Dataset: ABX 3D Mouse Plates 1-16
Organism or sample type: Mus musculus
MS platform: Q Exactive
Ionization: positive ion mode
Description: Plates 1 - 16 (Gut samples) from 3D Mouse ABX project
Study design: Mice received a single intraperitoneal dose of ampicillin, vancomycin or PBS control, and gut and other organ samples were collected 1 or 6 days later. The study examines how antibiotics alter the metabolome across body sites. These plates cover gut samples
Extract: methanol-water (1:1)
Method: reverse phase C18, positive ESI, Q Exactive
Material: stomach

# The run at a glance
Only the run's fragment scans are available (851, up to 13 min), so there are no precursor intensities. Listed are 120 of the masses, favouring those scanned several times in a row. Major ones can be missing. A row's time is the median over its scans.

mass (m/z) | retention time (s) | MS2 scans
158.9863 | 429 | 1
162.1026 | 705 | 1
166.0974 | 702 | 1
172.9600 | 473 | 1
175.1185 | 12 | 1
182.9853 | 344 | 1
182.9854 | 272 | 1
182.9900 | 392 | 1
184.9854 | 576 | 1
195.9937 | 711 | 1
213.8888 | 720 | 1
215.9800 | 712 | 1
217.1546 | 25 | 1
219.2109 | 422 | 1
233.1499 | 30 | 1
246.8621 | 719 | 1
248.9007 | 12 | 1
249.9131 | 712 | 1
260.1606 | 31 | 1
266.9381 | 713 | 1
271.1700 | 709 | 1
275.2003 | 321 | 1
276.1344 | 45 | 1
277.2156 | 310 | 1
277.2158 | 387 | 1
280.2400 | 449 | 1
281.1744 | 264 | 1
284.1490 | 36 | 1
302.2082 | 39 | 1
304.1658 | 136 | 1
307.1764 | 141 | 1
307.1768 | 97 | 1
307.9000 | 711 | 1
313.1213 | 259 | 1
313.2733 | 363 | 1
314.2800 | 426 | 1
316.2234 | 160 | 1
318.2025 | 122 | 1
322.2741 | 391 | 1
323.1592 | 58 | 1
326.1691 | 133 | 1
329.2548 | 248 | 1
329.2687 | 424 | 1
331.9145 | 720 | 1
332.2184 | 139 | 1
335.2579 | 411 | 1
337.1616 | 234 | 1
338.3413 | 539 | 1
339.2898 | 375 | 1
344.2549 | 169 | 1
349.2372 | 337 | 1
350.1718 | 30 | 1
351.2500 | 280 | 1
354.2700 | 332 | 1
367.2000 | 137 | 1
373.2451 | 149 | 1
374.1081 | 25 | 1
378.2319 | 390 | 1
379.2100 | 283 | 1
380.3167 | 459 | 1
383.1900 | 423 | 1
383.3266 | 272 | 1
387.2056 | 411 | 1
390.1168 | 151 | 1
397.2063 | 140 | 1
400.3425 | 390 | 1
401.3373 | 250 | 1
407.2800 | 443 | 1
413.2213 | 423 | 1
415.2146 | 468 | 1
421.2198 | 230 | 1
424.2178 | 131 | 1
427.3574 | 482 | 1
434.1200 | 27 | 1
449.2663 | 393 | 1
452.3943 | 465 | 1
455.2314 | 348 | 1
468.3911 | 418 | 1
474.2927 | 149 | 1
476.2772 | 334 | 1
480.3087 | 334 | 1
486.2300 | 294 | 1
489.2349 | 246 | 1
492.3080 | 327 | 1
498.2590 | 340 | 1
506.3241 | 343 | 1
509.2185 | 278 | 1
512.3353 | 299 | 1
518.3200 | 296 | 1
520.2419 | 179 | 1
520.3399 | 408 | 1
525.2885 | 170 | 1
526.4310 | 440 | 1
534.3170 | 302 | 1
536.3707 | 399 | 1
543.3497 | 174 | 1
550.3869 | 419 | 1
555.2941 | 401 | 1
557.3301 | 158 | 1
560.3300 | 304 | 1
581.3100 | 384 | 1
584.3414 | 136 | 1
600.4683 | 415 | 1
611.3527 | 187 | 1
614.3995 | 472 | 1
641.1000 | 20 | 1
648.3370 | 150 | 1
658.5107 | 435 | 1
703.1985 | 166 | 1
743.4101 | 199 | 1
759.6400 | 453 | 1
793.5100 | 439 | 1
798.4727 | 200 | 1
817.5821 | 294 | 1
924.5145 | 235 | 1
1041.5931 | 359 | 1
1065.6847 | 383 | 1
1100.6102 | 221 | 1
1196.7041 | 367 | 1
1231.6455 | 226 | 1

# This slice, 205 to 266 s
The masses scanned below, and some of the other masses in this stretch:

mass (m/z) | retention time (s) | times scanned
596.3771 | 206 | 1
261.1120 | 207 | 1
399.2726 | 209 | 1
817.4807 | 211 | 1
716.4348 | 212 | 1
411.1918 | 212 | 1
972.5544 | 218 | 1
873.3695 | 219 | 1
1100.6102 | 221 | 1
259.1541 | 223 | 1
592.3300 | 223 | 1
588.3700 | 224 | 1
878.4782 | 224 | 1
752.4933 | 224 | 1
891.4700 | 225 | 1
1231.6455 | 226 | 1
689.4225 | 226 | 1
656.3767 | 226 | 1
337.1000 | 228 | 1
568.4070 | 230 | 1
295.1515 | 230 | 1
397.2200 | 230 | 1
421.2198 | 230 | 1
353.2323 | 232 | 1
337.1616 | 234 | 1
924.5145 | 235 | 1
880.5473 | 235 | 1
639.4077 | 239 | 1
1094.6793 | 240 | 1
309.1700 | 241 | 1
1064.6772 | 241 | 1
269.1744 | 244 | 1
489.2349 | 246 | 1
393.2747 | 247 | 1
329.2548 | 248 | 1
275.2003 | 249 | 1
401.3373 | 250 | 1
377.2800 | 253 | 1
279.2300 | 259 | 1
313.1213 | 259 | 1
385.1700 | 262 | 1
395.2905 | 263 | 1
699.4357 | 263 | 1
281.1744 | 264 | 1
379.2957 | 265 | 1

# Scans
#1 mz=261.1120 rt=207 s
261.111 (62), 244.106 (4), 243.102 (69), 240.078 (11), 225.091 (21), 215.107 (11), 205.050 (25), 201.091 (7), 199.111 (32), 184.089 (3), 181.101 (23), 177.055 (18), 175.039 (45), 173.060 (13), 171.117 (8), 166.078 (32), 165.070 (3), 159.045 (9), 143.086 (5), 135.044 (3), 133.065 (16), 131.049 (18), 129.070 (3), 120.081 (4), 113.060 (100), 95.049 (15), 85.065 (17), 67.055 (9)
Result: Ion formula C15H17O4+; adduct and structure open. Estimated probability 1.00.
Peaks: 261.111 = C15H17O4+ precursor; 243.102 = C15H15O3+; 225.091 = C15H13O2+; 215.107 = C14H15O2+; 205.050 = C11H9O4+; 201.091 = C13H13O2+; 199.111 = C14H15O+; 181.101 = C14H13+; 177.055 = C10H9O3+; 175.039 = C10H7O3+; 173.060 = C11H9O2+; 171.117 = C13H15+; 166.078 = C13H10+•; 159.045 = C10H7O2+; 143.086 = C11H11+; 133.065 = C9H9O+; 131.049 = C9H7O+; 113.060 = C6H9O2+; 95.049 = C6H7O+; 85.065 = C5H9O+; 67.055 = C5H7+

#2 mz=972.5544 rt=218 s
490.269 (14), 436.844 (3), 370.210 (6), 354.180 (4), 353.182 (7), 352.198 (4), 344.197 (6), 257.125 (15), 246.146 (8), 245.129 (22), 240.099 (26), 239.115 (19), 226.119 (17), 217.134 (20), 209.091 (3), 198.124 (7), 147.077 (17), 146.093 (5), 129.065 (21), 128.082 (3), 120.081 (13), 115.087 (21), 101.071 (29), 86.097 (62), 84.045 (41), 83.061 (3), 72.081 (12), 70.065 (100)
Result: Ion formula C46H74N11O12+; adduct and structure open. Estimated probability 0.92. Class: Polypeptides.
Peaks: 344.197 = C19H26N3O3+; 245.129 = C14H17N2O2+; 239.115 = C10H15N4O3+; 226.119 = C10H16N3O3+; 217.134 = C13H17N2O+; 198.124 = C9H16N3O2+; 147.077 = C5H11N2O3+; 146.093 = C5H12N3O2+; 129.065 = C5H9N2O2+; 120.081 = C8H10N+; 115.087 = C5H11N2O+; 101.071 = C4H9N2O+; 86.097 = C5H12N+; 84.045 = C4H6NO+; 72.081 = C4H10N+; 70.065 = C4H8N+

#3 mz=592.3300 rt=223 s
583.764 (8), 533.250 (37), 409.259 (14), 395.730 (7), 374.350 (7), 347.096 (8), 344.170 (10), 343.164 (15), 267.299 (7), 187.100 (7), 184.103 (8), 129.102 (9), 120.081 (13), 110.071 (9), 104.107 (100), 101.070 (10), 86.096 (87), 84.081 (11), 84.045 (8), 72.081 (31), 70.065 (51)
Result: Fragments with one fitting formula: 129.102 C6H13N2O+, 120.081 C8H10N+, 110.071 C5H8N3+, 104.107 C5H14NO+, 101.070 C4H9N2O+, 86.096 C5H12N+, 84.081 C5H10N+, 84.045 C4H6NO+, 72.081 C4H10N+, 70.065 C4H8N+. Formula: undetermined. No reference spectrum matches.

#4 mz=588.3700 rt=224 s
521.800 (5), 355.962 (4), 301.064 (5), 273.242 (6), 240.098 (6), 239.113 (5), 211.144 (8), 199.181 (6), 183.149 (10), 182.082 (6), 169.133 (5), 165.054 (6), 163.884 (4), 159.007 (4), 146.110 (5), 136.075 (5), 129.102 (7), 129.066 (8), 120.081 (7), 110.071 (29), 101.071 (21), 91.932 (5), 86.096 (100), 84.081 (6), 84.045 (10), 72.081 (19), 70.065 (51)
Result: Fragments with one fitting formula: 129.102 C6H13N2O+, 129.066 C5H9N2O2+, 120.081 C8H10N+, 110.071 C5H8N3+, 101.071 C4H9N2O+, 86.096 C5H12N+, 84.081 C5H10N+, 84.045 C4H6NO+, 72.081 C4H10N+, 70.065 C4H8N+. Formula: undetermined. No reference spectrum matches.

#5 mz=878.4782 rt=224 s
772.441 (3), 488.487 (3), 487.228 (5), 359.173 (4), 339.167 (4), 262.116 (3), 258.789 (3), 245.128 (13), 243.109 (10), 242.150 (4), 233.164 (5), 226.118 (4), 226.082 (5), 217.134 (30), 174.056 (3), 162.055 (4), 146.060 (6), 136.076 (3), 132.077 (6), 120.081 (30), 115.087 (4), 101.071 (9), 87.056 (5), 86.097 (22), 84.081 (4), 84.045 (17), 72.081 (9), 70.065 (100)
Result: Ion C44H64N9O10+, likely [M+H]+ of C44H63N9O10; structure open. Estimated probability 0.91.
Peaks: 245.128 = C14H17N2O2+; 233.164 = C14H21N2O+; 226.118 = C10H16N3O3+; 226.082 = C9H12N3O4+; 217.134 = C13H17N2O+; 146.060 = C9H8NO+; 132.077 = C4H10N3O2+; 120.081 = C8H10N+; 115.087 = C5H11N2O+; 101.071 = C4H9N2O+; 87.056 = C3H7N2O+; 86.097 = C5H12N+; 84.045 = C4H6NO+; 72.081 = C4H10N+; 70.065 = C4H8N+

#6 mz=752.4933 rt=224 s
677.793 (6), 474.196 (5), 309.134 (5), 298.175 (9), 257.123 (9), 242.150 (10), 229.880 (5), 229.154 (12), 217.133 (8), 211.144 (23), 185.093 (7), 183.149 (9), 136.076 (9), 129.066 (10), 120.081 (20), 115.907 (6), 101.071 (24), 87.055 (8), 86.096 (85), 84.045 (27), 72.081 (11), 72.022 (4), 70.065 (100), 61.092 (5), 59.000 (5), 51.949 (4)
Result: Ion C37H66N7O9+, likely [M+H]+ of C37H65N7O9; structure open. Estimated probability 0.84. Class: Polypeptides. A better scan would help confirm this.
Peaks: 474.196 = C17H28N7O9+; 257.123 = C9H21O8+; 242.150 = C11H20N3O3+; 217.133 = C13H17N2O+; 211.144 = C11H19N2O2+; 185.093 = C8H13N2O3+; 183.149 = C10H19N2O+; 136.076 = C8H10NO+; 129.066 = C5H9N2O2+; 120.081 = C8H10N+; 101.071 = C4H9N2O+; 87.055 = C3H7N2O+; 86.096 = C5H12N+; 84.045 = C4H6NO+; 72.081 = C4H10N+; 70.065 = C4H8N+

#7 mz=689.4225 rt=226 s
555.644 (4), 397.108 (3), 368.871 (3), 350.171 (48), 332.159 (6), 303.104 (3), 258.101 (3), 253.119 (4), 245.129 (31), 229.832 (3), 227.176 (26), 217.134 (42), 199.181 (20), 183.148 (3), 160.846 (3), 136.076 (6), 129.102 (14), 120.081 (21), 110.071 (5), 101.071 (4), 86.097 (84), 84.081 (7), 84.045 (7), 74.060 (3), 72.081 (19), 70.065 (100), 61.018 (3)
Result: Ion C35H57N6O8+, likely [M+H]+ of C35H56N6O8; structure open. Estimated probability 0.97. Class: Polypeptides.
Peaks: 350.171 = C17H24N3O5+; 245.129 = C14H17N2O2+; 227.176 = C12H23N2O2+; 217.134 = C13H17N2O+; 199.181 = C11H23N2O+; 136.076 = C8H10NO+; 129.102 = C6H13N2O+; 120.081 = C8H10N+; 110.071 = C5H8N3+; 86.097 = C5H12N+; 84.081 = C5H10N+; 84.045 = C4H6NO+; 72.081 = C4H10N+; 70.065 = C4H8N+

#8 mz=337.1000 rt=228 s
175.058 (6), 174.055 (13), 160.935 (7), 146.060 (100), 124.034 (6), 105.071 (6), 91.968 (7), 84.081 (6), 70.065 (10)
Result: Fragments with one fitting formula: 84.081 C5H10N+, 70.065 C4H8N+. Tentative formulas, best first: C19H17N2O2S+ 0.44. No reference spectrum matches.

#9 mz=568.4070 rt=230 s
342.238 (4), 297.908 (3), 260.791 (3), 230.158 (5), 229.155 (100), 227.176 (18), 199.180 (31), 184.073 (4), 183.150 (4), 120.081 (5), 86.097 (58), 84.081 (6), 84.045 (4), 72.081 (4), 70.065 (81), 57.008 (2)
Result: Ion C29H54N5O6+, likely [M+H]+ of C29H53N5O6; structure open. Estimated probability 0.97.
Peaks: 342.238 = C17H32N3O4+; 229.155 = C11H21N2O3+; 227.176 = C12H23N2O2+; 199.180 = C11H23N2O+; 120.081 = C8H10N+; 86.097 = C5H12N+; 84.081 = C5H10N+; 70.065 = C4H8N+

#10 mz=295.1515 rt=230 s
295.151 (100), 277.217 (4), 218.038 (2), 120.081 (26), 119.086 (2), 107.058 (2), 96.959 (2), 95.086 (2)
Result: Fragments with one fitting formula: 120.081 C8H10N+, 119.086 C9H11+, 95.086 C7H11+. Formula: undetermined. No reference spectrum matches.

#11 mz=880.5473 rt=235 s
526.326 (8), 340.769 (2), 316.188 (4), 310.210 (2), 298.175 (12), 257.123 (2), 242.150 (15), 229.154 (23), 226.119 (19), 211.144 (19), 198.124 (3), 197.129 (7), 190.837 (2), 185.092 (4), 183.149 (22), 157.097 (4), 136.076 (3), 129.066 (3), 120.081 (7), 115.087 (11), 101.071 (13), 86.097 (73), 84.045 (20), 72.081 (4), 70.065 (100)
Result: Ion C42H74N9O11+, likely [M+H]+ of C42H73N9O11; structure open. Estimated probability 0.92. Class: Polypeptides.
Peaks: 242.150 = C11H20N3O3+; 229.154 = C11H21N2O3+; 226.119 = C10H16N3O3+; 211.144 = C11H19N2O2+; 197.129 = C10H17N2O2+; 183.149 = C10H19N2O+; 120.081 = C8H10N+; 115.087 = C5H11N2O+; 101.071 = C4H9N2O+; 86.097 = C5H12N+; 84.045 = C4H6NO+; 70.065 = C4H8N+

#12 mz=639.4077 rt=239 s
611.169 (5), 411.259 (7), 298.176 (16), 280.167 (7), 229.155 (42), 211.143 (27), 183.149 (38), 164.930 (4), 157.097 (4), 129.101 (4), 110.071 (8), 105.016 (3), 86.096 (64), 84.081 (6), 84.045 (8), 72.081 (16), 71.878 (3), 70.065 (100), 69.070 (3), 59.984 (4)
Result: Ion C31H55N6O8+, likely [M+H]+ of C31H54N6O8; structure open. Estimated probability 0.92. Class: Polypeptides.
Peaks: 411.259 = C20H35N4O5+; 298.176 = C14H24N3O4+; 280.167 = C14H22N3O3+; 229.155 = C11H21N2O3+; 211.143 = C11H19N2O2+; 183.149 = C10H19N2O+; 157.097 = C7H13N2O2+; 110.071 = C5H8N3+; 86.096 = C5H12N+; 84.081 = C5H10N+; 84.045 = C4H6NO+; 72.081 = C4H10N+; 70.065 = C4H8N+

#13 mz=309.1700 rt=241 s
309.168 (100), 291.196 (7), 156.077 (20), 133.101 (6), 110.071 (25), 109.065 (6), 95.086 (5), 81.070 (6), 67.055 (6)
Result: Fragments with one fitting formula: 133.101 C10H13+, 110.071 C5H8N3+, 95.086 C7H11+, 81.070 C6H9+, 67.055 C5H7+. Formula: undetermined. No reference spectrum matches.

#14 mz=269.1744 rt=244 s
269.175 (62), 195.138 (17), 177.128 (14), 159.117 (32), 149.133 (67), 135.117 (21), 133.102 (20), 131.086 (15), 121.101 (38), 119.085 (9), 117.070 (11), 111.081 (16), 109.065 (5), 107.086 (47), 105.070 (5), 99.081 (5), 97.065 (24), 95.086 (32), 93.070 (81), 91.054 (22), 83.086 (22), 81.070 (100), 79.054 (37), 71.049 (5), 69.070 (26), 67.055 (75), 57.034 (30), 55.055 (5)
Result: Ion formula C15H25O4+; adduct and structure open. Estimated probability 1.00.
Peaks: 269.175 = C15H25O4+ precursor; 195.138 = C12H19O2+; 177.128 = C12H17O+; 159.117 = C12H15+; 149.133 = C11H17+; 135.117 = C10H15+; 133.102 = C10H13+; 131.086 = C10H11+; 121.101 = C9H13+; 119.085 = C9H11+; 117.070 = C9H9+; 111.081 = C7H11O+; 109.065 = C7H9O+; 107.086 = C8H11+; 105.070 = C8H9+; 99.081 = C6H11O+; 97.065 = C6H9O+; 95.086 = C7H11+; 93.070 = C7H9+; 91.054 = C7H7+; 83.086 = C6H11+; 81.070 = C6H9+; 79.054 = C6H7+; 71.049 = C4H7O+; 69.070 = C5H9+; 67.055 = C5H7+; 57.034 = C3H5O+; 55.055 = C4H7+

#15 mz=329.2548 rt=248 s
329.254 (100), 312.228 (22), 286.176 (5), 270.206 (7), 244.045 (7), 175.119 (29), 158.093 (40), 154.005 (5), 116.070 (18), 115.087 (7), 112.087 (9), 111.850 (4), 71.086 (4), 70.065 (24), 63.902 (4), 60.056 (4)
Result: Ion C16H33N4O3+, likely [M+H]+ of C16H32N4O3; structure open. Estimated probability 0.97. Class: Carboxylic acids and derivatives.
Peaks: 329.254 = C16H33N4O3+ precursor; 312.228 = C16H30N3O3+; 270.206 = C15H28NO3+; 175.119 = C6H15N4O2+; 158.093 = C6H12N3O2+; 116.070 = C5H10NO2+; 115.087 = C5H11N2O+; 112.087 = C5H10N3+; 71.086 = C5H11+; 70.065 = C4H8N+

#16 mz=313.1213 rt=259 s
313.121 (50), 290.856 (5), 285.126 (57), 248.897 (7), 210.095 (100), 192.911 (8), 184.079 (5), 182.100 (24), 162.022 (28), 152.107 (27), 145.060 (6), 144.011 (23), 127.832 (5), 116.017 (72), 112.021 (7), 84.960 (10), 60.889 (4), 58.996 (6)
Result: Best ion formula, uncertain: C14H21N2O4S+. This ion alone may not settle the call. Estimated probability 0.65.
Peaks: 313.121 = C14H21N2O4S+ precursor; 285.126 = C13H21N2O3S+; 210.095 = C11H16NOS+; 184.079 = C9H14NOS+; 182.100 = C10H16NS+; 162.022 = C5H8NO3S+; 152.107 = C9H14NO+; 145.060 = C5H9N2O3+; 144.011 = C5H6NO2S+; 116.017 = C4H6NOS+; 112.021 = C5H6NS+; 58.996 = C2H3S+

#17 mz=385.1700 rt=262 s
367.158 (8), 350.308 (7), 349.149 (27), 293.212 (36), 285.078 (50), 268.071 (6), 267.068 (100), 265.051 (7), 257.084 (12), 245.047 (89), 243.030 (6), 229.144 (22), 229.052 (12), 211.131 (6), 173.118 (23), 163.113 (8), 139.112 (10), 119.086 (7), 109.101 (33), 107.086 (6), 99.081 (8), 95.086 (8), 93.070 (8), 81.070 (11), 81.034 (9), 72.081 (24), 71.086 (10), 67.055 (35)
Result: Losses from the precursor: 2 H2O to 349.149. Fragments with one fitting formula: 173.118 C9H17O3+, 139.112 C9H15O+, 119.086 C9H11+, 109.101 C8H13+, 107.086 C8H11+, 99.081 C6H11O+, 95.086 C7H11+, 93.070 C7H9+, 81.070 C6H9+, 81.034 C5H5O+, 72.081 C4H10N+, 71.086 C5H11+, 67.055 C5H7+. Formula: undetermined. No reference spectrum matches.

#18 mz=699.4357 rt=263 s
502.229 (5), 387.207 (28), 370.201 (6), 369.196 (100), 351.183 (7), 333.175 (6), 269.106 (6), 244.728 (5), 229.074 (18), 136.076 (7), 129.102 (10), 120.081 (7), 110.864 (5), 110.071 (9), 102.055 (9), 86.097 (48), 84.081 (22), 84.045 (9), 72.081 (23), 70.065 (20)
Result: Fragments with one fitting formula: 120.081 C8H10N+, 110.071 C5H8N3+, 102.055 C4H8NO2+, 86.097 C5H12N+, 84.081 C5H10N+, 84.045 C4H6NO+, 72.081 C4H10N+, 70.065 C4H8N+. Formula: undetermined. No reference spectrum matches.

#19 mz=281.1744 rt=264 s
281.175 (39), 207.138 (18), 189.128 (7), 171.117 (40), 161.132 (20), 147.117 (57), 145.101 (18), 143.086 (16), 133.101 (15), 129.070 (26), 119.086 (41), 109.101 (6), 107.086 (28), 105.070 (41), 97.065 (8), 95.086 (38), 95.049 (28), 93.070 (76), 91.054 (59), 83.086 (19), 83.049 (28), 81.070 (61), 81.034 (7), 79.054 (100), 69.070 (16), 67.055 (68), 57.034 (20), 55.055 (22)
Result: Ion formula C16H25O4+; adduct and structure open. Estimated probability 1.00.
Peaks: 281.175 = C16H25O4+ precursor; 207.138 = C13H19O2+; 189.128 = C13H17O+; 171.117 = C13H15+; 161.132 = C12H17+; 147.117 = C11H15+; 145.101 = C11H13+; 143.086 = C11H11+; 133.101 = C10H13+; 129.070 = C10H9+; 119.086 = C9H11+; 109.101 = C8H13+; 107.086 = C8H11+; 105.070 = C8H9+; 97.065 = C6H9O+; 95.086 = C7H11+; 95.049 = C6H7O+; 93.070 = C7H9+; 91.054 = C7H7+; 83.086 = C6H11+; 83.049 = C5H7O+; 81.070 = C6H9+; 81.034 = C5H5O+; 79.054 = C6H7+; 69.070 = C5H9+; 67.055 = C5H7+; 57.034 = C3H5O+; 55.055 = C4H7+

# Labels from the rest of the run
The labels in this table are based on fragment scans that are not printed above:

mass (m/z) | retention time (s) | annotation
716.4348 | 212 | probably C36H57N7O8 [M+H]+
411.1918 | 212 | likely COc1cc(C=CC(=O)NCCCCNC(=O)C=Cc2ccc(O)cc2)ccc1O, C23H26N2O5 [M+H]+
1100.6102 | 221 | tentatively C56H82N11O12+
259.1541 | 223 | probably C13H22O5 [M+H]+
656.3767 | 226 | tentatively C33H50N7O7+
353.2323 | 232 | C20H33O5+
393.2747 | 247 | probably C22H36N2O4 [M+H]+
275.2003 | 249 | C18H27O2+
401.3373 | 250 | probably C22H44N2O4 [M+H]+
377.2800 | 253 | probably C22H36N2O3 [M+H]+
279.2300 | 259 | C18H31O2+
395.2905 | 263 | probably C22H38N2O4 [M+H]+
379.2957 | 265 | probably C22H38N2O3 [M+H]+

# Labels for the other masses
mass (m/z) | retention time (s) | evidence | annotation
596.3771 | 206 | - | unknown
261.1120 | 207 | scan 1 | C15H17O4+
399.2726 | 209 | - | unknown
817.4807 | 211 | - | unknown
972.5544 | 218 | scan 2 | C46H74N11O12+
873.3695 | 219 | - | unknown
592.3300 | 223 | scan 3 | unknown
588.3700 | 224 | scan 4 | unknown
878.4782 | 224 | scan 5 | probably C44H63N9O10 [M+H]+
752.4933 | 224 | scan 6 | probably C37H65N7O9 [M+H]+
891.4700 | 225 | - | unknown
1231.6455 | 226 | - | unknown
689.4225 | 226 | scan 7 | probably C35H56N6O8 [M+H]+
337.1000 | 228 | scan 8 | unknown
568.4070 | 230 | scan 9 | probably C29H53N5O6 [M+H]+
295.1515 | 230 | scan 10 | unknown
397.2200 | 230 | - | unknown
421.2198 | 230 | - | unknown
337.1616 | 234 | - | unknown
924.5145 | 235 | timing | probably [M+2Na-H]+ of the molecule that gives 880.5473 (C42H73N9O11)
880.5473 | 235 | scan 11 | probably C42H73N9O11 [M+H]+
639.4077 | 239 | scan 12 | probably C31H54N6O8 [M+H]+
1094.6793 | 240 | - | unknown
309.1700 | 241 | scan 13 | unknown
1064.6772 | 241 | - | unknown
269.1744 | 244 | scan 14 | C15H25O4+
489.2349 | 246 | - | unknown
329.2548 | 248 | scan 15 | probably C16H32N4O3 [M+H]+
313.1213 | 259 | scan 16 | tentatively C14H21N2O4S+
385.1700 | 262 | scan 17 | unknown
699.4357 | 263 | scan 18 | unknown
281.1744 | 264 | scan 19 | C16H25O4+

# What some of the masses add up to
- At 235 s, 2 masses probably come from one molecule, C42H73N9O11: 880.5473 [M+H]+ and 924.5145 [M+2Na-H]+.